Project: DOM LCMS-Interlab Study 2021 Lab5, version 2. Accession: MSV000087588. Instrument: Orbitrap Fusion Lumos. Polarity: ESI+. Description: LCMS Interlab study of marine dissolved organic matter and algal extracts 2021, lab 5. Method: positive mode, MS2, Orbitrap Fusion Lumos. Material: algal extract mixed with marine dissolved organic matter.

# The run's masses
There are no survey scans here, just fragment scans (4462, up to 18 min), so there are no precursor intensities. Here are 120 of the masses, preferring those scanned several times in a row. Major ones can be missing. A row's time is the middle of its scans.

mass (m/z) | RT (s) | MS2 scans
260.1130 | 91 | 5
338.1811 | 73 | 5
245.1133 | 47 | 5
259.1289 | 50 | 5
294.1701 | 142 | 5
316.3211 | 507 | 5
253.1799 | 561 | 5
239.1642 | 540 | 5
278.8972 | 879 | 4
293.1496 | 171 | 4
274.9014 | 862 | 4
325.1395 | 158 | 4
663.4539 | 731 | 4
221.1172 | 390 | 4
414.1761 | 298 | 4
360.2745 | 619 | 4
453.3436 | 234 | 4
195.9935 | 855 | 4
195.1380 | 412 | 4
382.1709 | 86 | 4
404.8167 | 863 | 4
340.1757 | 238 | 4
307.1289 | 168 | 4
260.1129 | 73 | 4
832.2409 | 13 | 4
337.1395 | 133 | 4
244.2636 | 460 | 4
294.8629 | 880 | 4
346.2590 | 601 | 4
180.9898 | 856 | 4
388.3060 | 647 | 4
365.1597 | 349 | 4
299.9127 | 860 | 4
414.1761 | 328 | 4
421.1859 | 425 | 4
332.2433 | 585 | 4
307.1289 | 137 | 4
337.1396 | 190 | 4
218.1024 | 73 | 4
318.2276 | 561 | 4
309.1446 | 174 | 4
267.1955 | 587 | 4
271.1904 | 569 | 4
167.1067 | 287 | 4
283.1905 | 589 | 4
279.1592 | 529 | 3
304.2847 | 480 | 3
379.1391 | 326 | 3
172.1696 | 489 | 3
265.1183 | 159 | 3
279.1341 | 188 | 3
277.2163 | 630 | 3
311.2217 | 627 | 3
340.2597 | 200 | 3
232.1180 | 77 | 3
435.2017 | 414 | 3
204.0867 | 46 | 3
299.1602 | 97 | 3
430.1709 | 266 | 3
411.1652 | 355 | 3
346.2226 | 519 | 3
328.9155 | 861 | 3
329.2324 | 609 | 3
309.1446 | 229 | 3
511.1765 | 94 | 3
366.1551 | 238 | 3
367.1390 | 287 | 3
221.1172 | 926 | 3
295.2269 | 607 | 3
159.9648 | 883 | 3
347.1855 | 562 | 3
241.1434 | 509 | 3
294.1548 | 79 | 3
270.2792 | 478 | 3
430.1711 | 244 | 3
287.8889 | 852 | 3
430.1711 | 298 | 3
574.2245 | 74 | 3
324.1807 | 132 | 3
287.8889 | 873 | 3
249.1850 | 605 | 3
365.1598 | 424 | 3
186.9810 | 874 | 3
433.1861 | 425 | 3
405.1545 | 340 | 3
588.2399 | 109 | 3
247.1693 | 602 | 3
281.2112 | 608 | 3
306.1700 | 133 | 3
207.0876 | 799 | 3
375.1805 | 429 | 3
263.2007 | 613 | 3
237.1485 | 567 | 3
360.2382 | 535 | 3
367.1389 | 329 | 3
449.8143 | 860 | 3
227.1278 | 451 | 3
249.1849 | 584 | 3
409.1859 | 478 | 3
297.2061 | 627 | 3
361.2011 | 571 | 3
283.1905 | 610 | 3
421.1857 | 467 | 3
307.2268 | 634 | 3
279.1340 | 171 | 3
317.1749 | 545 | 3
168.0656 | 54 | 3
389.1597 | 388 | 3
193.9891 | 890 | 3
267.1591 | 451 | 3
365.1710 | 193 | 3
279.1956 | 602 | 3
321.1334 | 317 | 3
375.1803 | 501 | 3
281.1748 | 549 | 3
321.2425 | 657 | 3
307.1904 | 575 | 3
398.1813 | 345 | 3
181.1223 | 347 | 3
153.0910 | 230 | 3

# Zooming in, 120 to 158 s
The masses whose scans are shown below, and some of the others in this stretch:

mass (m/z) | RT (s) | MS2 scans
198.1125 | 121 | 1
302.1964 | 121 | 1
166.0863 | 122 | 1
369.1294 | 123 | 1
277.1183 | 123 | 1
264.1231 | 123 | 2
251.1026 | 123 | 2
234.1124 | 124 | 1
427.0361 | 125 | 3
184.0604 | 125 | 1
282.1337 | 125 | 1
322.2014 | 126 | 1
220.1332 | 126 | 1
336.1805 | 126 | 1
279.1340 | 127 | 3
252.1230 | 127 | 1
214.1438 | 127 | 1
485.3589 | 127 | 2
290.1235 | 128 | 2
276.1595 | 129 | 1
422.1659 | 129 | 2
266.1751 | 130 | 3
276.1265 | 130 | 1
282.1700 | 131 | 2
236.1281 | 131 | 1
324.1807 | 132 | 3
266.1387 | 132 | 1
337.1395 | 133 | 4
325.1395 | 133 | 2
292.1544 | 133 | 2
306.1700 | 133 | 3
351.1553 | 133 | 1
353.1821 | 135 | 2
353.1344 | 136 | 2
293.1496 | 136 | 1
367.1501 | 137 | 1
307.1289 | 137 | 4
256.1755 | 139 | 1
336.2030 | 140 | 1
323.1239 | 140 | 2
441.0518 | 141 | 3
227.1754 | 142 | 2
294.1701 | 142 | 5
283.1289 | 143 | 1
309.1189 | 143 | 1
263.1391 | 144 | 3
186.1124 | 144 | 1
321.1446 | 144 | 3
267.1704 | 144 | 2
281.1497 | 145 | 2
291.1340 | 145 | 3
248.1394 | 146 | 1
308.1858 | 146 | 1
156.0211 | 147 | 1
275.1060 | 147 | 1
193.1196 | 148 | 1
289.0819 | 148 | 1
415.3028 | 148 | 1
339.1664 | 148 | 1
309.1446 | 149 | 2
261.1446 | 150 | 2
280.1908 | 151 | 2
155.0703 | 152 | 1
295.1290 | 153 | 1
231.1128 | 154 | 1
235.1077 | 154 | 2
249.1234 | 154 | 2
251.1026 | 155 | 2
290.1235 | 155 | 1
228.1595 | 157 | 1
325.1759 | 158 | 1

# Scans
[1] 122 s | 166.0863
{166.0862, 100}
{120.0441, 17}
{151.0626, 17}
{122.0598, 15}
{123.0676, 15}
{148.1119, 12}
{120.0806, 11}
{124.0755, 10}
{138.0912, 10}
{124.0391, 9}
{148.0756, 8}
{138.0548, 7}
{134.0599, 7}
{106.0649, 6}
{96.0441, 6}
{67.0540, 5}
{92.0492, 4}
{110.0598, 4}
Ion formula C9H12NO2+; adduct and structure open. (p = 1.00).
Peak formulas, by exact mass: 67.0540 C5H7+ (C4H5NO2 lost); 92.0492 C6H6N+ (C3H6O2 lost); 96.0441 C5H6NO+ (C4H6O lost); 106.0649 C7H8N+ (C2H4O2 lost); 110.0598 C6H8NO+ (C3H4O lost); 120.0441 C7H6NO+ (C2H6O lost); 120.0806 C8H10N+ (CH2O2 lost); 122.0598 C7H8NO+ (C2H4O lost); 123.0676 C7H9NO+•; 124.0391 C6H6NO2+ (C3H6 lost); 124.0755 C7H10NO+ (C2H2O lost); 134.0599 C8H8NO+ (CH4O lost); 138.0548 C7H8NO2+ (C2H4 lost); 138.0912 C8H12NO+ (CO lost); 148.0756 C9H10NO+ (H2O lost); 151.0626 C8H9NO2+•; 166.0862 precursor

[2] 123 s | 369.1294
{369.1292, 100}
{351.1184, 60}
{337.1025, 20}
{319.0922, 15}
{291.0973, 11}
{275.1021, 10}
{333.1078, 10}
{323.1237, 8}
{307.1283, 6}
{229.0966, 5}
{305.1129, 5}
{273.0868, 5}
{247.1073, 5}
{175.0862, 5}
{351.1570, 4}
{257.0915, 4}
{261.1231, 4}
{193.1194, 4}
C16H21N2O8+; most likely C16H20N2O8 as [M+H]+. No structure assigned. (p = 0.84).
Peak formulas, by exact mass: 175.0862 C10H11N2O+; 229.0966 C13H13N2O2+; 247.1073 C13H15N2O3+; 257.0915 C14H13N2O3+; 261.1231 C14H17N2O3+; 273.0868 C14H13N2O4+; 275.1021 C14H15N2O4+ (C2H6O4 lost); 291.0973 C14H15N2O5+ (C2H6O3 lost); 305.1129 C15H17N2O5+ (CH2O2 + H2O lost); 307.1283 C15H19N2O5+ (CH2O3 lost); 319.0922 C15H15N2O6+; 323.1237 C15H19N2O6+ (CH2O2 lost); 333.1078 C16H17N2O6+ (2 H2O lost); 337.1025 C15H17N2O7+ (CH4O lost); 351.1184 C16H19N2O7+ (H2O lost); 369.1292 precursor

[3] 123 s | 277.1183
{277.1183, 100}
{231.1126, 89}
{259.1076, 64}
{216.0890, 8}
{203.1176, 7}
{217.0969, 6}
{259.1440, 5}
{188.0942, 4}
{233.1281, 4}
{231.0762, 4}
Ion formula C14H17N2O4+; adduct and structure open. (p = 1.00).
Peak formulas, by exact mass: 203.1176 C12H15N2O+ (C2H2O3 lost); 217.0969 C12H13N2O2+ (C2H4O2 lost); 231.0762 C12H11N2O3+ (C2H6O lost); 231.1126 C13H15N2O2+ (CH2O2 lost); 233.1281 C13H17N2O2+ (CO2 lost); 259.1076 C14H15N2O3+ (H2O lost); 277.1183 precursor

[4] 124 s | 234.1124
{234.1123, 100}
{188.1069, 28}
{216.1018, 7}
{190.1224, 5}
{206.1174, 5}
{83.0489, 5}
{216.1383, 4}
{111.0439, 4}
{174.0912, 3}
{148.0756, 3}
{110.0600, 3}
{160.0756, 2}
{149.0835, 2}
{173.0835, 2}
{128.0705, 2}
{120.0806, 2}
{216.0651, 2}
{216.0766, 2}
Ion formula C13H16NO3+; adduct and structure open. (p = 1.00).
Peak formulas, by exact mass: 83.0489 C5H7O+; 110.0600 C6H8NO+; 111.0439 C6H7O2+; 120.0806 C8H10N+; 128.0705 C6H10NO2+; 148.0756 C9H10NO+ (C4H6O2 lost); 160.0756 C10H10NO+ (C3H6O2 lost); 174.0912 C11H12NO+ (C2H4O2 lost); 188.1069 C12H14NO+ (CH2O2 lost); 190.1224 C12H16NO+ (CO2 lost); 206.1174 C12H16NO2+ (CO lost); 216.1018 C13H14NO2+ (H2O lost); 234.1123 precursor

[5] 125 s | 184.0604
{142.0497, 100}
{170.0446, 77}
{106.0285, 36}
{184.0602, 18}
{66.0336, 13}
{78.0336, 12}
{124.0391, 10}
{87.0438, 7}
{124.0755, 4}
Ion formula C8H10NO4+; adduct and structure open. (p = 1.00). Class: Pyridines and derivatives.
Peak formulas, by exact mass: 66.0336 C4H4N+; 78.0336 C5H4N+; 87.0438 C4H7O2+ (C4H3NO2 lost); 106.0285 C6H4NO+ (C2H6O3 lost); 124.0391 C6H6NO2+ (C2H4O2 lost); 142.0497 C6H8NO3+ (C2H2O lost); 170.0446 C7H8NO4+ (CH2 lost); 184.0602 precursor

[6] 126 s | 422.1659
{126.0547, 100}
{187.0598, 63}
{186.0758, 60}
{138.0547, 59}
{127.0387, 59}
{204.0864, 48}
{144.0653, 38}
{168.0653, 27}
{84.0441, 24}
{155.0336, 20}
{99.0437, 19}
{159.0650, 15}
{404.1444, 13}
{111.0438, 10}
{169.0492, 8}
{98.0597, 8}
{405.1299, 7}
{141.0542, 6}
Ion formula C17H28NO11+; adduct and structure open. (p = 1.00). Class: Organooxygen compounds.
Peak formulas, by exact mass: 84.0441 C4H6NO+; 98.0597 C5H8NO+; 99.0437 C5H7O2+; 111.0438 C6H7O2+; 126.0547 C6H8NO2+; 127.0387 C6H7O3+; 138.0547 C7H8NO2+; 141.0542 C7H9O3+; 144.0653 C6H10NO3+; 155.0336 C7H7O4+; 159.0650 C7H11O4+; 168.0653 C8H10NO3+; 169.0492 C8H9O4+; 186.0758 C8H12NO4+; 187.0598 C8H11O5+; 204.0864 C8H14NO5+

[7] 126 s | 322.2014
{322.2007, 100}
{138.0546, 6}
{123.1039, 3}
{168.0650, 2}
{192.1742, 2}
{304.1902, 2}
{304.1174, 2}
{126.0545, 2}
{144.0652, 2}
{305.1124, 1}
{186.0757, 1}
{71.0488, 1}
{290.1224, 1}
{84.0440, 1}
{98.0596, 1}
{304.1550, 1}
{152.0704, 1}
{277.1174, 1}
Ion formula C18H28NO4+; adduct and structure open. (p = 1.00).
Peak formulas, by exact mass: 71.0488 C4H7O+; 84.0440 C4H6NO+; 98.0596 C5H8NO+; 126.0545 C6H8NO2+; 138.0546 C7H8NO2+; 144.0652 C6H10NO3+; 152.0704 C8H10NO2+; 168.0650 C8H10NO3+; 186.0757 C8H12NO4+; 192.1742 C13H22N+; 304.1902 C18H26NO3+ (H2O lost); 322.2007 precursor

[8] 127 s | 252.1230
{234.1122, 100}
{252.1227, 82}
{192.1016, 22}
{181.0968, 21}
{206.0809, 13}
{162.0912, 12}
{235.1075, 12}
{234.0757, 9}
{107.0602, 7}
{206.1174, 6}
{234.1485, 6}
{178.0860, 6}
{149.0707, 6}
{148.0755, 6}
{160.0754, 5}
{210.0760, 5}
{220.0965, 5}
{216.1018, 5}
C13H18NO4+; most likely C13H17NO4 as [M+H]+. No structure assigned. (p = 0.96).
Peak formulas, by exact mass: 148.0755 C9H10NO+; 160.0754 C10H10NO+ (C3H8O3 lost); 162.0912 C10H12NO+ (C3H6O3 lost); 178.0860 C10H12NO2+ (C3H6O2 lost); 192.1016 C11H14NO2+ (C2H4O2 lost); 206.0809 C11H12NO3+ (C2H6O lost); 206.1174 C12H16NO2+ (CH2O2 lost); 210.0760 C10H12NO4+ (C3H6 lost); 216.1018 C13H14NO2+ (2 H2O lost); 220.0965 C12H14NO3+ (CH4O lost); 234.1122 C13H16NO3+ (H2O lost); 252.1227 precursor

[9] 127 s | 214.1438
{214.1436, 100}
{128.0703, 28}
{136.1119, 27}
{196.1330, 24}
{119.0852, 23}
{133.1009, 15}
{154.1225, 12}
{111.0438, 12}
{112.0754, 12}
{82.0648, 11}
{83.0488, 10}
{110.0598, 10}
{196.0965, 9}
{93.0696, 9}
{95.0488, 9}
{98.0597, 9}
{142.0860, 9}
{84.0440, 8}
Ion formula C11H20NO3+; adduct and structure open. (p = 0.97).
Peak formulas, by exact mass: 82.0648 C5H8N+; 83.0488 C5H7O+; 84.0440 C4H6NO+; 93.0696 C7H9+; 95.0488 C6H7O+; 98.0597 C5H8NO+; 110.0598 C6H8NO+; 111.0438 C6H7O2+; 112.0754 C6H10NO+; 119.0852 C9H11+; 128.0703 C6H10NO2+ (C5H10O lost); 133.1009 C10H13+; 136.1119 C9H14N+ (C2H6O3 lost); 142.0860 C7H12NO2+ (C4H8O lost); 154.1225 C9H16NO+ (C2H4O2 lost); 196.1330 C11H18NO2+ (H2O lost); 214.1436 precursor

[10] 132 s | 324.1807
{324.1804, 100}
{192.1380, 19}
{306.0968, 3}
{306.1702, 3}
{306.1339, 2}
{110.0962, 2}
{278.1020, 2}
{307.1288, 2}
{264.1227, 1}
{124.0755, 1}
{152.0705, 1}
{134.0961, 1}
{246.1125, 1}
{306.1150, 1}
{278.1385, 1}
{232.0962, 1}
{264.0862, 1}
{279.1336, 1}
C17H26NO5+; most likely C17H25NO5 as [M+H]+. No structure assigned. This scan alone may not settle the call. (p = 0.72).
Peak formulas, by exact mass: 110.0962 C7H12N+; 124.0755 C7H10NO+; 134.0961 C9H12N+; 152.0705 C8H10NO2+; 192.1380 C12H18NO+; 246.1125 C14H16NO3+; 264.1227 C14H18NO4+ (C3H8O lost); 278.1385 C15H20NO4+ (C2H6O lost); 306.1702 C17H24NO4+ (H2O lost); 324.1804 precursor

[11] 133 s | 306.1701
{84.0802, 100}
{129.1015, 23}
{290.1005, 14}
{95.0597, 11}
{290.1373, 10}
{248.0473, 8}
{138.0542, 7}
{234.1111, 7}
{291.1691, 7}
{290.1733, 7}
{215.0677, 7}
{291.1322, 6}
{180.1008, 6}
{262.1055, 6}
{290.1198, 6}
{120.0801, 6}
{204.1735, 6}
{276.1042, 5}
Ion formula C17H24NO4+; adduct and structure open. This scan alone may not settle the call. (p = 0.93).
Peak formulas, by exact mass: 84.0802 C5H10N+; 120.0801 C8H10N+; 138.0542 C7H8NO2+; 180.1008 C10H14NO2+; 204.1735 C14H22N+; 234.1111 C13H16NO3+ (C4H8O lost); 290.1373 C16H20NO4+ (CH4 lost)

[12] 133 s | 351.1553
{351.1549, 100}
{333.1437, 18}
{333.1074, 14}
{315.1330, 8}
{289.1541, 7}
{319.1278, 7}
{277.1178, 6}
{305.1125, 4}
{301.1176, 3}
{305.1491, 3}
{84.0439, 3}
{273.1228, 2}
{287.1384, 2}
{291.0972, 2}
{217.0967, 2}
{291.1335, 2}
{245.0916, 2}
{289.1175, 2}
C17H23N2O6+; most likely C17H22N2O6 as [M+H]+. No structure assigned. (p = 0.77).
Peak formulas, by exact mass: 84.0439 C4H6NO+; 217.0967 C12H13N2O2+; 245.0916 C13H13N2O3+; 273.1228 C15H17N2O3+ (C2H6O3 lost); 277.1178 C14H17N2O4+ (C3H6O2 lost); 287.1384 C16H19N2O3+ (CH2O2 + H2O lost); 289.1175 C15H17N2O4+ (C2H6O2 lost); 289.1541 C16H21N2O3+ (CH2O3 lost); 291.0972 C14H15N2O5+ (C3H8O lost); 291.1335 C15H19N2O4+ (C2H4O2 lost); 301.1176 C16H17N2O4+; 305.1125 C15H17N2O5+ (C2H6O lost); 305.1491 C16H21N2O4+ (CH2O2 lost); 315.1330 C17H19N2O4+ (2 H2O lost); 319.1278 C16H19N2O5+ (CH4O lost); 333.1437 C17H21N2O5+ (H2O lost); 351.1549 precursor

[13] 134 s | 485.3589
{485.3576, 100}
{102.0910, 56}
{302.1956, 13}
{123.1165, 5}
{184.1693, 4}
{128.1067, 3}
[M+H]+ of C26H48N2O6; a weak lead is CC1(C)CC(OC(=O)CCC(=O)OC2CC(C)(C)N(CCO)C(C)(C)C2)CC(C)(C)N1CCO or something close to it. (p = 0.51).
Peak formulas, by exact mass: 102.0910 C5H12NO+; 123.1165 C9H15+; 128.1067 C7H14NO+; 184.1693 C11H22NO+; 302.1956 C15H28NO5+; 485.3576 precursor
Ranked candidates for C26H48N2O6 [M+H]+: 27% CC1(C)CC(OC(=O)CCC(=O)OC2CC(C)(C)N(CCO)C(C)(C)C2)CC(C)(C)N1CCO; 4% CCON1C(C)(C)CC(OC(=O)CCC(=O)OC2CC(C)(C)N(OCC)C(C)(C)C2)CC1(C)C; 69% something else

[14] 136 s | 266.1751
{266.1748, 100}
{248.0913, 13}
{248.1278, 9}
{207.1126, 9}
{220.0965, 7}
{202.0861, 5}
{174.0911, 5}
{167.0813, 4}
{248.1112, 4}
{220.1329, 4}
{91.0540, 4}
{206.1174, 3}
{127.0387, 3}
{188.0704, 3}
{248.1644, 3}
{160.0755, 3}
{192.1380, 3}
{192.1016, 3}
Ion formula probably C15H24NO3+. This scan alone may not settle the call.

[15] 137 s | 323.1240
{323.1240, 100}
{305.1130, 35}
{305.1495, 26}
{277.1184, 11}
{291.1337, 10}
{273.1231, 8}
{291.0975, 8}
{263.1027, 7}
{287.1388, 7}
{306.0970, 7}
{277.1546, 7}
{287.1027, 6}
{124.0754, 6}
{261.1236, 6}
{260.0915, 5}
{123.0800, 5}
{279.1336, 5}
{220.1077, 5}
Ion formula probably C15H19N2O6+. (p = 0.76).
Peak formulas, by exact mass: 123.0800 C8H11O+; 124.0754 C7H10NO+; 260.0915 C14H14NO4+ (CH5NO2 lost); 261.1236 C14H17N2O3+ (CH2O3 lost); 263.1027 C13H15N2O4+ (C2H4O2 lost); 277.1184 C14H17N2O4+ (CH2O2 lost); 279.1336 C14H19N2O4+ (CO2 lost); 287.1027 C15H15N2O4+ (2 H2O lost); 291.0975 C14H15N2O5+ (CH4O lost); 305.1130 C15H17N2O5+ (H2O lost); 306.0970 C15H16NO6+ (NH3 lost); 323.1240 precursor

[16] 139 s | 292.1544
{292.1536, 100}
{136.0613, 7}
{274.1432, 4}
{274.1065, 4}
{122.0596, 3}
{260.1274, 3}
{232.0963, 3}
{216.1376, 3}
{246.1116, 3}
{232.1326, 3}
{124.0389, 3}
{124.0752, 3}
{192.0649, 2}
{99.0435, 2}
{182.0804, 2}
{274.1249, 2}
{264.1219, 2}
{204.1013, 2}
Ion formula C16H22NO4+; adduct and structure open. (p = 0.97).
Peak formulas, by exact mass: 99.0435 C5H7O2+; 122.0596 C7H8NO+; 124.0389 C6H6NO2+; 124.0752 C7H10NO+; 182.0804 C9H12NO3+; 192.0649 C10H10NO3+; 204.1013 C12H14NO2+ (C4H8O2 lost); 216.1376 C14H18NO+ (C2H4O3 lost); 232.0963 C13H14NO3+ (C3H8O lost); 232.1326 C14H18NO2+ (C2H4O2 lost); 246.1116 C14H16NO3+ (C2H6O lost); 260.1274 C15H18NO3+ (CH4O lost); 264.1219 C14H18NO4+ (C2H4 lost); 274.1432 C16H20NO3+ (H2O lost); 292.1536 precursor

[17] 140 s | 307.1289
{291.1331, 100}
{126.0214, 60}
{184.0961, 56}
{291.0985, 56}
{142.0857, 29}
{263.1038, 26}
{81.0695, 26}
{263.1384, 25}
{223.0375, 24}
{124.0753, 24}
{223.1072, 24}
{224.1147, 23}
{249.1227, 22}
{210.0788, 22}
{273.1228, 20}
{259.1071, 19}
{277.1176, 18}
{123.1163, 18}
Ion formula probably C15H19N2O5+. (p = 0.56).
Peak formulas, by exact mass: 81.0695 C6H9+; 123.1163 C9H15+; 124.0753 C7H10NO+; 142.0857 C7H12NO2+; 184.0961 C9H14NO3+; 210.0788 C13H10N2O+•; 223.1072 C11H15N2O3+ (C4H4O2 lost); 224.1147 C11H16N2O3+•; 249.1227 C13H17N2O3+ (C2H2O2 lost); 259.1071 C14H15N2O3+ (CH4O2 lost); 263.1384 C14H19N2O3+ (CO2 lost); 277.1176 C14H17N2O4+ (CH2O lost)

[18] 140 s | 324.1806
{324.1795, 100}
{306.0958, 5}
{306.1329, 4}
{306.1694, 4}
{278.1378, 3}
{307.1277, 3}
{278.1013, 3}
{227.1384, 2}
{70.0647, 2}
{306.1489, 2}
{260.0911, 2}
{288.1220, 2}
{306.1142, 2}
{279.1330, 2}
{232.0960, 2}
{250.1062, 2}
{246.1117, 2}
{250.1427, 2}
Ion formula probably C17H26NO5+. (p = 0.57).
Peak formulas, by exact mass: 70.0647 C4H8N+; 246.1117 C14H16NO3+; 250.1062 C13H16NO4+ (C4H10O lost); 250.1427 C14H20NO3+ (C3H6O2 lost); 278.1378 C15H20NO4+ (C2H6O lost); 306.1694 C17H24NO4+ (H2O lost); 324.1795 precursor

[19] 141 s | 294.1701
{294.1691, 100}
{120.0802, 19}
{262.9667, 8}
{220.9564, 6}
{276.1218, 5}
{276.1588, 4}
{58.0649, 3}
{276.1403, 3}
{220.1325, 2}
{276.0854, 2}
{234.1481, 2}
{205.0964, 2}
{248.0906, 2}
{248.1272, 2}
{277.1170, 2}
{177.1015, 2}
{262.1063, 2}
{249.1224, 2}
Ion formula probably C16H24NO4+.

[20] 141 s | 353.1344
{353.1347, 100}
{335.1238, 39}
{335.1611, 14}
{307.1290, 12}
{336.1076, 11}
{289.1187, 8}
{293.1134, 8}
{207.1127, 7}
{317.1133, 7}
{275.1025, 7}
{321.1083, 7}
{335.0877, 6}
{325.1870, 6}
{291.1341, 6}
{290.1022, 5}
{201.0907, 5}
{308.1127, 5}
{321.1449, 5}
Ion formula probably C16H21N2O7+. (p = 0.81).
Peak formulas, by exact mass: 201.0907 C13H13O2+; 207.1127 C11H15N2O2+; 275.1025 C14H15N2O4+ (C2H6O3 lost); 290.1022 C15H16NO5+ (CH5NO2 lost); 291.1341 C15H19N2O4+ (CH2O3 lost); 293.1134 C14H17N2O5+ (C2H4O2 lost); 307.1290 C15H19N2O5+ (CH2O2 lost); 308.1127 C15H18NO6+ (CH3NO lost); 317.1133 C16H17N2O5+ (2 H2O lost); 321.1083 C15H17N2O6+ (CH4O lost); 335.1238 C16H19N2O6+ (H2O lost); 336.1076 C16H18NO7+ (NH3 lost); 353.1347 precursor

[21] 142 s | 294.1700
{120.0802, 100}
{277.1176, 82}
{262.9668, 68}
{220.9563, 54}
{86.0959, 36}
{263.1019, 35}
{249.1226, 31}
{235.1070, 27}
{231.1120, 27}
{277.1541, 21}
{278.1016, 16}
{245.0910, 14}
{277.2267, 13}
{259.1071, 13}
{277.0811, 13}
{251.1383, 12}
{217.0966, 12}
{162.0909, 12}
Ion formula probably C16H24NO4+. Much of the strong signal is not assigned to this ion.

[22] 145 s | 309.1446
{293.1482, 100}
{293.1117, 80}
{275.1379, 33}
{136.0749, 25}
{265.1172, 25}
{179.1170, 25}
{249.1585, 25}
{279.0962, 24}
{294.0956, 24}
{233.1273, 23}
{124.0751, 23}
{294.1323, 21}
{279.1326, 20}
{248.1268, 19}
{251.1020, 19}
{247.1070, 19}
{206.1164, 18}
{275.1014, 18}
Ion formula probably C15H21N2O5+. (p = 0.72).
Peak formulas, by exact mass: 124.0751 C7H10NO+; 136.0749 C8H10NO+; 179.1170 C10H15N2O+; 206.1164 C12H16NO2+; 233.1273 C13H17N2O2+ (C2H4O3 lost); 247.1070 C13H15N2O3+ (C2H6O2 lost); 248.1268 C14H18NO3+ (CH3NO2 lost); 251.1020 C12H15N2O4+ (C3H6O lost); 265.1172 C13H17N2O4+ (C2H4O lost); 275.1014 C14H15N2O4+; 279.0962 C13H15N2O5+ (C2H6 lost); 279.1326 C14H19N2O4+ (CH2O lost); 293.1117 C14H17N2O5+ (CH4 lost)

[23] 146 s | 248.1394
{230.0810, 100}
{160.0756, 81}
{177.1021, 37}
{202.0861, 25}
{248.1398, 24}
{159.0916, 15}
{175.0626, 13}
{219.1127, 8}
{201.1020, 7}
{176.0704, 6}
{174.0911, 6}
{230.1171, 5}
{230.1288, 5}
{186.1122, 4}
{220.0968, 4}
Ion formula C13H18N3O2+; adduct and structure open. (p = 0.92). Class: Indoles and derivatives.
Peak formulas, by exact mass: 159.0916 C10H11N2+ (C3H7NO2 lost); 160.0756 C10H10NO+ (C3H8N2O lost); 174.0911 C11H12NO+ (C2H6N2O lost); 175.0626 C10H9NO2+•; 176.0704 C10H10NO2+ (C3H8N2 lost); 177.1021 C10H13N2O+ (C3H5NO lost); 201.1020 C12H13N2O+ (CH5NO lost); 202.0861 C12H12NO2+ (CH6N2 lost); 219.1127 C12H15N2O2+ (CH3N lost); 230.1288 C13H16N3O+ (H2O lost); 248.1398 precursor

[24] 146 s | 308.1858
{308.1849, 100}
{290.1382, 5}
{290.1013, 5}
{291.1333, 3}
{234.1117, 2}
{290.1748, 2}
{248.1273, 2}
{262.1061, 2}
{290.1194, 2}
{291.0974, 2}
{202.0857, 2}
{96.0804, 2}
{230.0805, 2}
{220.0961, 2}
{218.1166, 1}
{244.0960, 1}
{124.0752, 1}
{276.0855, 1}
Ion formula probably C17H26NO4+. This scan alone may not settle the call.

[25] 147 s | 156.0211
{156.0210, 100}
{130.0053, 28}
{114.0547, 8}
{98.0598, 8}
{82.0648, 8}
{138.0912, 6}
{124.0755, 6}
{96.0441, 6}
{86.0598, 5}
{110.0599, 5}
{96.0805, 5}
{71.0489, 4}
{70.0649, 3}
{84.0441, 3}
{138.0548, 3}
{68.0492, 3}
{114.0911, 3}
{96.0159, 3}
Low-mass fragments fit 96.0441 C5H6NO+, 68.0492 C4H6N+.

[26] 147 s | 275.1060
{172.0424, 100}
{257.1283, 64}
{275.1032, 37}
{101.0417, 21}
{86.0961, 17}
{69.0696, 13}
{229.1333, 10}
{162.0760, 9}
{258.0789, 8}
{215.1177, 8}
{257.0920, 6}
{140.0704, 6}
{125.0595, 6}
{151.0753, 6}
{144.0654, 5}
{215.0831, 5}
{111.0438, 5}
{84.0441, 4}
Low-mass fragments fit 162.0760 C6H12NO4+, 151.0753 C9H11O2+, 140.0704 C7H10NO2+, 125.0595 C7H9O2+, 86.0961 C5H12N+, 69.0696 C5H9+.

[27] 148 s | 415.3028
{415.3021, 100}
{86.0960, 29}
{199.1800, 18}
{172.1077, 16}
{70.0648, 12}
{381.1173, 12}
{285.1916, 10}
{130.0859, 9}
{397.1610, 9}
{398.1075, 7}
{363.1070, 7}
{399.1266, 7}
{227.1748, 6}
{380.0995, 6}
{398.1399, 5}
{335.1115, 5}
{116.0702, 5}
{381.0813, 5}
Tentative formulas, best first: C19H39N6O4+, score 0.18. Low-mass fragments fit 172.1077 C7H14N3O2+, 130.0859 C6H12NO2+, 116.0702 C5H10NO2+, 86.0960 C5H12N+, 70.0648 C4H8N+.

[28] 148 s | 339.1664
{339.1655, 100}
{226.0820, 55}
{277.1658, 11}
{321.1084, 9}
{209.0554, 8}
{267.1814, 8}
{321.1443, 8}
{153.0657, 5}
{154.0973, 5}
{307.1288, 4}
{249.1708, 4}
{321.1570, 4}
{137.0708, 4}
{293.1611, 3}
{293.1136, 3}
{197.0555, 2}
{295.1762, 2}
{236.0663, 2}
Ion formula probably C15H23N4O5+. This scan alone may not settle the call. (p = 0.80).
Peak formulas, by exact mass: 137.0708 C7H9N2O+; 153.0657 C7H9N2O2+; 154.0973 C7H12N3O+; 197.0555 C8H9N2O4+; 209.0554 C9H9N2O4+; 226.0820 C9H12N3O4+; 236.0663 C10H10N3O4+; 249.1708 C13H21N4O+ (C2H2O4 lost); 267.1814 C13H23N4O2+ (C2O3 lost); 277.1658 C14H21N4O2+ (CH2O3 lost); 293.1611 C14H21N4O3+ (CH2O2 lost); 295.1762 C14H23N4O3+ (CO2 lost); 339.1655 precursor

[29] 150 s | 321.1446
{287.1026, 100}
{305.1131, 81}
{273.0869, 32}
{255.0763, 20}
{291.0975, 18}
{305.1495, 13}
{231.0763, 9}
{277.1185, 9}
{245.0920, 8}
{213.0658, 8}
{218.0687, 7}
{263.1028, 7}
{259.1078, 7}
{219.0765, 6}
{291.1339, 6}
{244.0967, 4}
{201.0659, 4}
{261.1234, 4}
Ion formula C16H21N2O5+; adduct and structure open. This scan alone may not settle the call. (p = 0.96).
Peak formulas, by exact mass: 201.0659 C11H9N2O2+; 219.0765 C11H11N2O3+; 231.0763 C12H11N2O3+ (C4H10O2 lost); 244.0967 C14H14NO3+ (C2H7NO2 lost); 245.0920 C13H13N2O3+ (C3H8O2 lost); 255.0763 C14H11N2O3+; 259.1078 C14H15N2O3+ (C2H6O2 lost); 261.1234 C14H17N2O3+ (C2H4O2 lost); 263.1028 C13H15N2O4+ (C3H6O lost); 273.0869 C14H13N2O4+; 277.1185 C14H17N2O4+ (C2H4O lost); 287.1026 C15H15N2O4+; 291.0975 C14H15N2O5+ (C2H6 lost); 291.1339 C15H19N2O4+ (CH2O lost); 305.1131 C15H17N2O5+ (CH4 lost)

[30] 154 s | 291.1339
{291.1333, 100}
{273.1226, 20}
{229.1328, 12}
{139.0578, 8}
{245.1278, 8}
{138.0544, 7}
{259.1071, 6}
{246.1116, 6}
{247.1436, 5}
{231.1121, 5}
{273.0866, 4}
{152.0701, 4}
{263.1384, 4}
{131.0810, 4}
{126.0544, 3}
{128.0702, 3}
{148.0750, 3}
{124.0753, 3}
Ion formula probably C15H19N2O4+. (p = 0.75).
Peak formulas, by exact mass: 124.0753 C7H10NO+; 126.0544 C6H8NO2+; 128.0702 C6H10NO2+; 131.0810 C5H11N2O2+; 138.0544 C7H8NO2+; 148.0750 C9H10NO+; 152.0701 C8H10NO2+; 229.1328 C14H17N2O+ (CH2O3 lost); 231.1121 C13H15N2O2+ (C2H4O2 lost); 245.1278 C14H17N2O2+ (CH2O2 lost); 246.1116 C14H16NO3+ (CH3NO lost); 247.1436 C14H19N2O2+ (CO2 lost); 259.1071 C14H15N2O3+ (CH4O lost); 263.1384 C14H19N2O3+ (CO lost); 273.1226 C15H17N2O3+ (H2O lost); 291.1333 precursor

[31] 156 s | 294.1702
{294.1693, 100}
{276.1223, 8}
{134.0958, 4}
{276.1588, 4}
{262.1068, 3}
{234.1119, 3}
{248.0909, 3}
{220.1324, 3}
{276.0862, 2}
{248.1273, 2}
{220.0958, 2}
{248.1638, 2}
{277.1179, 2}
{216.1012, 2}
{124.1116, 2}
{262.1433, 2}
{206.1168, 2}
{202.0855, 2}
Ion formula probably C16H24NO4+. (p = 0.81).
Peak formulas, by exact mass: 124.1116 C8H14N+; 134.0958 C9H12N+; 206.1168 C12H16NO2+ (C4H8O2 lost); 216.1012 C13H14NO2+; 220.0958 C12H14NO3+ (C4H10O lost); 220.1324 C13H18NO2+ (C3H6O2 lost); 234.1119 C13H16NO3+ (C3H8O lost); 248.1273 C14H18NO3+ (C2H6O lost); 248.1638 C15H22NO2+ (CH2O2 lost); 262.1433 C15H20NO3+ (CH4O lost); 276.1588 C16H22NO3+ (H2O lost); 294.1693 precursor

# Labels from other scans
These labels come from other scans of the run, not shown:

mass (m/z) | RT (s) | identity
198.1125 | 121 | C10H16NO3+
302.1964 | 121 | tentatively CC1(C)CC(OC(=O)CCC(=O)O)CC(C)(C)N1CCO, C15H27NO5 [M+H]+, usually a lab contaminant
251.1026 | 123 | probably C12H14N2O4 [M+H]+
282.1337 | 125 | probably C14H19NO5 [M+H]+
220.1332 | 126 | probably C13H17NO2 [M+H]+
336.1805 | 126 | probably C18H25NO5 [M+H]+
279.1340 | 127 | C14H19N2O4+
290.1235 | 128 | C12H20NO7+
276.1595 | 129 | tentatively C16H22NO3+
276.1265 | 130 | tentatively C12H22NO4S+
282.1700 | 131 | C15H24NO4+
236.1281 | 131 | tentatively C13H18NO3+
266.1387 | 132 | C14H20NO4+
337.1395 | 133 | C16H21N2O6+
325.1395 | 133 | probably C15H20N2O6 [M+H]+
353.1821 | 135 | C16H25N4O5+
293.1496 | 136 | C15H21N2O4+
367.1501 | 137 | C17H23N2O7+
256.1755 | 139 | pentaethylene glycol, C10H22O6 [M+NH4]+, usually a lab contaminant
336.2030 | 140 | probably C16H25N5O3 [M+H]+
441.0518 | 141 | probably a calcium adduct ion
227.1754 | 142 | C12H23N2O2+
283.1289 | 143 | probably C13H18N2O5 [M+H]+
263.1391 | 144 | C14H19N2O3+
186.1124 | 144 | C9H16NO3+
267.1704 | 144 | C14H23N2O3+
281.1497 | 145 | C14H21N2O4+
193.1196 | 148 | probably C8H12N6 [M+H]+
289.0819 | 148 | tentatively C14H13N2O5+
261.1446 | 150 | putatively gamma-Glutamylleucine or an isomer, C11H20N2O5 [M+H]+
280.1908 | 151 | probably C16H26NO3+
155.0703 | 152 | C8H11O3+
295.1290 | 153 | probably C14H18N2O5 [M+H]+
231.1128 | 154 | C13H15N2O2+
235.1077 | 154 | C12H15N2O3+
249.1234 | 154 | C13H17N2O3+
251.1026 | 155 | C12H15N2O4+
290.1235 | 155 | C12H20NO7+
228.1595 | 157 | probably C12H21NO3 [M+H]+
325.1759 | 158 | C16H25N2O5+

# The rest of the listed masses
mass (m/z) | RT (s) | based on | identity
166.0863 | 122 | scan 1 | C9H12NO2+
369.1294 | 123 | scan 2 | probably C16H20N2O8 [M+H]+
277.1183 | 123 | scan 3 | C14H17N2O4+
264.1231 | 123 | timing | probably [M+H-H2O]+ of the molecule that gives 282.1337 (C14H19NO5)
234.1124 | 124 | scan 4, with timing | probably [M+H-H2O]+ of the molecule that gives 252.1230 (C13H17NO4)
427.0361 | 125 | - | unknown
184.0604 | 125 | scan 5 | C8H10NO4+
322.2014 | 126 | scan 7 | C18H28NO4+
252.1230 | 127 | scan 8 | probably C13H17NO4 [M+H]+
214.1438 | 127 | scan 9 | C11H20NO3+
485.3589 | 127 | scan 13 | tentatively CC1(C)CC(OC(=O)CCC(=O)OC2CC(C)(C)N(CCO)C(C)(C)C2)CC(C)(C)N1CCO or an isomer, C26H48N2O6 [M+H]+, usually a lab contaminant
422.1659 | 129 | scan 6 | C17H28NO11+
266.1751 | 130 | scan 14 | tentatively C15H24NO3+
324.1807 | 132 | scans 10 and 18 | probably C17H25NO5 [M+H]+
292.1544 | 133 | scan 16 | C16H22NO4+
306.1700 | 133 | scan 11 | probably C17H24NO4+
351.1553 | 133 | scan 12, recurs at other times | probably C17H22N2O6 [M+H]+ (perhaps background, or a peak's tail)
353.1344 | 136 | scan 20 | tentatively C16H21N2O7+
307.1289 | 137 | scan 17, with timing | probably [M+H-H2O]+ of the molecule that gives 325.1395 (C15H20N2O6)
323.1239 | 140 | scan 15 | tentatively C15H19N2O6+
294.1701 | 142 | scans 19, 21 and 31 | tentatively C16H24NO4+
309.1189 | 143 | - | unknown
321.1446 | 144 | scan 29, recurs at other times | probably C16H21N2O5+ (perhaps background, or a peak's tail)
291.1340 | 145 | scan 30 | tentatively C15H19N2O4+
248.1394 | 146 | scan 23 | C13H18N3O2+
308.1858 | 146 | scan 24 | tentatively C17H26NO4+
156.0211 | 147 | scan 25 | unknown
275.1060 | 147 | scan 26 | unknown
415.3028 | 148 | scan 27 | unknown
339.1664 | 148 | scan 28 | tentatively C15H23N4O5+
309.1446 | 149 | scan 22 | tentatively C15H21N2O5+

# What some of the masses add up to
- At 125 s, 2 masses probably come from one molecule, C14H19NO5: 282.1337 [M+H]+ and 264.1231 [M+H-H2O]+.
- At 127 s, 2 masses probably come from one molecule, C13H17NO4: 252.1230 [M+H]+ and 234.1124 [M+H-H2O]+.
- At 133 s, 2 masses probably come from one molecule, C15H20N2O6: 325.1395 [M+H]+ and 307.1289 [M+H-H2O]+.